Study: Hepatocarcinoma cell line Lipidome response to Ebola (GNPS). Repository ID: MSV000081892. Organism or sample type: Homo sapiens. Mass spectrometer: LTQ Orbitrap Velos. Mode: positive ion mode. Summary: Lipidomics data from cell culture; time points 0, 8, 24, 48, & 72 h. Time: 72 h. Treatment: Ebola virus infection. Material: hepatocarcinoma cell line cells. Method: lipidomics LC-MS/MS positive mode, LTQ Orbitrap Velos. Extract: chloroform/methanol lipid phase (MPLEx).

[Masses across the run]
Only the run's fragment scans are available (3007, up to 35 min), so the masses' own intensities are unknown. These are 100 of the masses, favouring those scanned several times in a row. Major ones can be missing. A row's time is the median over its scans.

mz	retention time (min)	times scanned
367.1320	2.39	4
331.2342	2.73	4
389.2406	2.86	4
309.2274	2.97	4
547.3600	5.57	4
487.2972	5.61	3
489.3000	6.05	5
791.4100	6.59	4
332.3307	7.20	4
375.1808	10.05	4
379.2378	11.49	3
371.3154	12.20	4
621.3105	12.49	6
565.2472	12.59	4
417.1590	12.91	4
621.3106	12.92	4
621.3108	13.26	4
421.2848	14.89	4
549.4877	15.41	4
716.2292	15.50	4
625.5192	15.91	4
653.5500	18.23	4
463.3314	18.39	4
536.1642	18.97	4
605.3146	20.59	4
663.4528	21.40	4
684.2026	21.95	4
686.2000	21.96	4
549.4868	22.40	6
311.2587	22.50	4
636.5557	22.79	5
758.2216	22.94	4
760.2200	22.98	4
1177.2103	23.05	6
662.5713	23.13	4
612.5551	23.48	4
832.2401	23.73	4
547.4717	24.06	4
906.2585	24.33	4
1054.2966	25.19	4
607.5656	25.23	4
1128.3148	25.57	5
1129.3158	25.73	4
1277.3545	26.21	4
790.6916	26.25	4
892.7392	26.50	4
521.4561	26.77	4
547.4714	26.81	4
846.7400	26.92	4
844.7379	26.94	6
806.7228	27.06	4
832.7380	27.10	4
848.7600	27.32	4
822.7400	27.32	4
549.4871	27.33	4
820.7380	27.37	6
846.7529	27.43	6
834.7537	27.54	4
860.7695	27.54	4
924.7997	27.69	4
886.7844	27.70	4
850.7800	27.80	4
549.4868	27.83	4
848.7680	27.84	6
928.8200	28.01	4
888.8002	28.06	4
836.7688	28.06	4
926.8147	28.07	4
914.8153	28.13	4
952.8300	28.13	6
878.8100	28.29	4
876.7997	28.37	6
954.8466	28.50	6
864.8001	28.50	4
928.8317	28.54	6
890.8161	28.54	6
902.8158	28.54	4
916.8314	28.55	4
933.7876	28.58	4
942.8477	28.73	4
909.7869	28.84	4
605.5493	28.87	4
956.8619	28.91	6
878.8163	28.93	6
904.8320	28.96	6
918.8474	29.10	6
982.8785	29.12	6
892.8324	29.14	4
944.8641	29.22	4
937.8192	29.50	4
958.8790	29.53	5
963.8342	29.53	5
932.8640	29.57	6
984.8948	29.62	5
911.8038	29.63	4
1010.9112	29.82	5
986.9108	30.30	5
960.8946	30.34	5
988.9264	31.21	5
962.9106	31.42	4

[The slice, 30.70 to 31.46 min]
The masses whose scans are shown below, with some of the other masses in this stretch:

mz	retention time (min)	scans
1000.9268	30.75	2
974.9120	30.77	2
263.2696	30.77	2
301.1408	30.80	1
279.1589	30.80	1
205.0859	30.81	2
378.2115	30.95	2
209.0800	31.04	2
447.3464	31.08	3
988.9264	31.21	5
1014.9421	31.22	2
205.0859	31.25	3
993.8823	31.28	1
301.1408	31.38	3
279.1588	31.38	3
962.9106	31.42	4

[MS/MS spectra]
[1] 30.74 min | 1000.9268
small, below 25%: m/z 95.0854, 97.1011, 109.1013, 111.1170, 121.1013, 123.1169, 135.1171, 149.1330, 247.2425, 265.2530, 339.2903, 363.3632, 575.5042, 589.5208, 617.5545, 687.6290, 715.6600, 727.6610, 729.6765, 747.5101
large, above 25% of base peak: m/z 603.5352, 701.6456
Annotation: triacylglycerol; TG 61:3; C64H118O6; [M+NH4]+.
Peak assignments: 729.6765 = C48H89O4+; 727.6610 = C48H87O4+; 715.6600 = C47H87O4+; 701.6456 = C46H85O4+; 687.6290 = C45H83O4+; 603.5352 = C39H71O4+; 589.5208 = C38H69O4+; 575.5042 = C37H67O4+; 363.3632 = C25H47O+; 339.2903 = C21H39O3+; 265.2530 = C18H33O+; 247.2425 = C18H31+; 149.1330 = C11H17+; 135.1171 = C10H15+; 123.1169 = C9H15+; 121.1013 = C9H13+; 111.1170 = C8H15+; 109.1013 = C8H13+; 97.1011 = C7H13+; 95.0854 = C7H11+

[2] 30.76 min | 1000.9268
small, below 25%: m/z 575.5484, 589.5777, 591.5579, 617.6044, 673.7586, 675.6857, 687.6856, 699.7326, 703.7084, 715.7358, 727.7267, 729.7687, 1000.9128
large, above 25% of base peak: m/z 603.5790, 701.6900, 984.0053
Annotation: Best ion formula, uncertain: C64H122NO6+.

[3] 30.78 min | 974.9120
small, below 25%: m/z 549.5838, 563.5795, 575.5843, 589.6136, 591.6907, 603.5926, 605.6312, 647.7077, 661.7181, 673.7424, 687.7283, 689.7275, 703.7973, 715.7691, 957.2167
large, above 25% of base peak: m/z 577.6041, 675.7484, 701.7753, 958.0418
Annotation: Best ion formula, uncertain: C62H120NO6+.

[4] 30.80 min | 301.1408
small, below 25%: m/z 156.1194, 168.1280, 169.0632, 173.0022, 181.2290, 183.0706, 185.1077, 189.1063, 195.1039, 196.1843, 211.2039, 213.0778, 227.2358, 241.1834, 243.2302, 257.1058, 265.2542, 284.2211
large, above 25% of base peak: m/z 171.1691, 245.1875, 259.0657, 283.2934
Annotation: Best ion formula, uncertain: C16H22NaO4+. A better scan would help confirm this.

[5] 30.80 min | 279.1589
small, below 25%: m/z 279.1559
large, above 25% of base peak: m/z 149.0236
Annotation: Likely formula C16H22O4 ([M+H]+, ion C16H23O4+). Estimated probability 0.77.
Peak assignments: 149.0236 = C8H5O3+
Structure candidates for C16H22O4 [M+H]+, most likely first: Diisobutyl phthalate, CC(C)COC(=O)c1ccccc1C(=O)OCC(C)C 27%; Dibutyl phthalate, CCCCOC(=O)c1ccccc1C(=O)OCCCC 9%; Octyl hydrogen phthalate, CCCCCCCCOC(=O)c1ccccc1C(=O)O 7%; something else 57%

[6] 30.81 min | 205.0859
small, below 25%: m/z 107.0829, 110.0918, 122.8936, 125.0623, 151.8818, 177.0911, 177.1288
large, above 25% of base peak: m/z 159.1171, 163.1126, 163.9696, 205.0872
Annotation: Best ion formula, uncertain: C12H13O3+. A better scan would help confirm this.

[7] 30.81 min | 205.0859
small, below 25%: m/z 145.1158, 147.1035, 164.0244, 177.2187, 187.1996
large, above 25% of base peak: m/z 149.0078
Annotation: Best ion formula, uncertain: C12H13O3+. A better scan would help confirm this. Much of the strong signal is not assigned to this ion.

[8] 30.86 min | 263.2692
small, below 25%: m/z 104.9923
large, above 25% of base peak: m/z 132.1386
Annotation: Best ion formula, uncertain: C14H35N2O2+. Estimated probability 0.74.
Peak assignments: 132.1386 = C7H18NO+

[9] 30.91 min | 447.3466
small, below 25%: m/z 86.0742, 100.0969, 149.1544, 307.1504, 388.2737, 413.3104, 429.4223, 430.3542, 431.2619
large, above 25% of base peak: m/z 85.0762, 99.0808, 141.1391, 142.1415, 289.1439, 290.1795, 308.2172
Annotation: Best ion formula, uncertain: C28H47O4+. A better scan would help confirm this. Much of the strong signal is not assigned to this ion.

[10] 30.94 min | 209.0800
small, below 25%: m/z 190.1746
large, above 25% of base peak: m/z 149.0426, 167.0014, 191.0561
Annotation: Best ion formula, uncertain: C11H13O4+. A better scan would help confirm this. Much of the strong signal is not assigned to this ion.

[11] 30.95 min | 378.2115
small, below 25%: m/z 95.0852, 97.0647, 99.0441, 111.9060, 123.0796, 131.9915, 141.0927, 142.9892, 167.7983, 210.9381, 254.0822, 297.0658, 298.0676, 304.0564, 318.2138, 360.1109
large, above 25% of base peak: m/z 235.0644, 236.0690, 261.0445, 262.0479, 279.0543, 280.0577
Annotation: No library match. No confident formula. Small ions: 99.0441 C5H7O2+, 97.0647 C6H9O+, 95.0852 C7H11+.

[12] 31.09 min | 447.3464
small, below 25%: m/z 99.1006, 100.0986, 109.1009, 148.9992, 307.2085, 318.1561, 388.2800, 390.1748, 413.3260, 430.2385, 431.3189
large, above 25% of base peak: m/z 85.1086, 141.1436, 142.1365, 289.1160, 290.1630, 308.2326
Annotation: Best ion formula, uncertain: C28H47O4+. Much of the strong signal is not assigned to this ion.

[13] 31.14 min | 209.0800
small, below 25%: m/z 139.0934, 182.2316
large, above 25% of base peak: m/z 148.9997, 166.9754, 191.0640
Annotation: Best ion formula, uncertain: C11H13O4+. A better scan would help confirm this. Much of the strong signal is not assigned to this ion.

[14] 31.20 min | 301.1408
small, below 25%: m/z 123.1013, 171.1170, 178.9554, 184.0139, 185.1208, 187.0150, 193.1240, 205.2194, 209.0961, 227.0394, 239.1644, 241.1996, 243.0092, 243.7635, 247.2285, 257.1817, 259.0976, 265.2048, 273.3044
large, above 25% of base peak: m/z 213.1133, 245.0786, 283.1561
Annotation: [M+Na]+ of C16H22O4; a weak lead is Dibutyl phthalate, CCCCOC(=O)c1ccccc1C(=O)OCCCC or something close to it.

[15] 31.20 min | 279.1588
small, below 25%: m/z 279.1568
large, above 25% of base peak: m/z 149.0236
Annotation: Likely formula C16H22O4 ([M+H]+, ion C16H23O4+). Estimated probability 0.77. Class: Benzene and substituted derivatives.
Peak assignments: 279.1568 = C16H23O4+ precursor; 149.0236 = C8H5O3+
Structure candidates for C16H22O4 [M+H]+, most likely first: Dibutyl phthalate, CCCCOC(=O)c1ccccc1C(=O)OCCCC 27%; Diisobutyl phthalate, CC(C)COC(=O)c1ccccc1C(=O)OCC(C)C 8%; Octyl hydrogen phthalate, CCCCCCCCOC(=O)c1ccccc1C(=O)O 7%; something else 58%

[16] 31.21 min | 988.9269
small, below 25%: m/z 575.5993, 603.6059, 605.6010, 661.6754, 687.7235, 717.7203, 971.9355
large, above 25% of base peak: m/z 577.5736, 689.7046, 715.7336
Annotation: Best ion formula, uncertain: C63H122NO6+. A better scan would help confirm this. Estimated probability 0.77.
Peak assignments: 715.7336 = C49H95O2+; 603.6059 = C41H79O2+

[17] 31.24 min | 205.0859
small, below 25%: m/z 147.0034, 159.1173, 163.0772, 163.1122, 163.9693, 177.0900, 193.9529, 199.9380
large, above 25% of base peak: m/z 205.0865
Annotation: Best ion formula, uncertain: C12H13O3+. A better scan would help confirm this.

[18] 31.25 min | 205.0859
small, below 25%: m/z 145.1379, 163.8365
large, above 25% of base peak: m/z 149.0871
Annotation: Best ion formula, uncertain: C12H13O3+. Much of the strong signal is not assigned to this ion.

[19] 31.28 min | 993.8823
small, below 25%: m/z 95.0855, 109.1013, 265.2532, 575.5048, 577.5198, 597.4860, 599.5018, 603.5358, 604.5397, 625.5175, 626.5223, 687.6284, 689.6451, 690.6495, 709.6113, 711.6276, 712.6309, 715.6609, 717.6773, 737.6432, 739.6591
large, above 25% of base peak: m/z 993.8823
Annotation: Best ion formula, uncertain: C63H118NaO6+.
Peak assignments: 993.8823 = C63H118NaO6+ precursor; 737.6432 = C47H86NaO4+; 717.6773 = C47H89O4+; 709.6113 = C45H82NaO4+; 625.5175 = C39H70NaO4+; 603.5358 = C39H71O4+; 597.4860 = C37H66NaO4+; 577.5198 = C37H69O4+; 575.5048 = C37H67O4+; 265.2532 = C18H33O+; 109.1013 = C8H13+; 95.0855 = C7H11+

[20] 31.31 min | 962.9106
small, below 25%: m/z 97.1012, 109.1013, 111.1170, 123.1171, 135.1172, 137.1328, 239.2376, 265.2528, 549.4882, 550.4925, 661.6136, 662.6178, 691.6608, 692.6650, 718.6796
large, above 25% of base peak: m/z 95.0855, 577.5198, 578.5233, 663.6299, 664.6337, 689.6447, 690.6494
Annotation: Lipid: TG 58:1 (C61H116O6, [M+NH4]+).
Peak assignments: 691.6608 = C45H87O4+; 689.6447 = C45H85O4+; 663.6299 = C43H83O4+; 661.6136 = C43H81O4+; 577.5198 = C37H69O4+; 549.4882 = C35H65O4+; 265.2528 = C18H33O+; 239.2376 = C16H31O+; 137.1328 = C10H17+; 135.1172 = C10H15+; 123.1171 = C9H15+; 111.1170 = C8H15+; 109.1013 = C8H13+; 97.1012 = C7H13+; 95.0855 = C7H11+

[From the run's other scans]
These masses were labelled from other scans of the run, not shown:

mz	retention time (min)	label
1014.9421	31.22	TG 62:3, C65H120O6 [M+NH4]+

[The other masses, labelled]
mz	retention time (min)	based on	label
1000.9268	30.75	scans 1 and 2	TG 61:3, C64H118O6 [M+NH4]+
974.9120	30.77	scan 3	tentatively C62H120NO6+
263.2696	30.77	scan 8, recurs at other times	tentatively C14H35N2O2+ (perhaps background, or a peak's tail)
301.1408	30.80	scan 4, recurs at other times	tentatively C16H22NaO4+ (perhaps background, or a peak's tail)
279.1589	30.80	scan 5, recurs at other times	probably C16H22O4 [M+H]+ (perhaps background, or a peak's tail)
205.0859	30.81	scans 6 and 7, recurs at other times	tentatively C12H13O3+ (perhaps background, or a peak's tail)
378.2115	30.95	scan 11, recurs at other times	unlabelled (perhaps background, or a peak's tail)
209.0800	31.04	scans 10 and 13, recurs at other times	tentatively C11H13O4+ (the spectrum may be mixed) (perhaps background, or a peak's tail)
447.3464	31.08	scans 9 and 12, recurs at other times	tentatively C28H47O4+ (the spectrum may be mixed) (perhaps background, or a peak's tail)
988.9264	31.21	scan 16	tentatively C63H122NO6+
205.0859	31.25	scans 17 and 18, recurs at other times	tentatively C12H13O3+ (perhaps background, or a peak's tail)
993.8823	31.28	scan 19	tentatively C63H118NaO6+
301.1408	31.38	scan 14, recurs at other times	tentatively Dibutyl phthalate or an isomer, C16H22O4 [M+Na]+, usually a lab contaminant (perhaps background, or a peak's tail)
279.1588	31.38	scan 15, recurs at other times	probably C16H22O4 [M+H]+ (perhaps background, or a peak's tail)
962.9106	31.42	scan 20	TG 58:1, C61H116O6 [M+NH4]+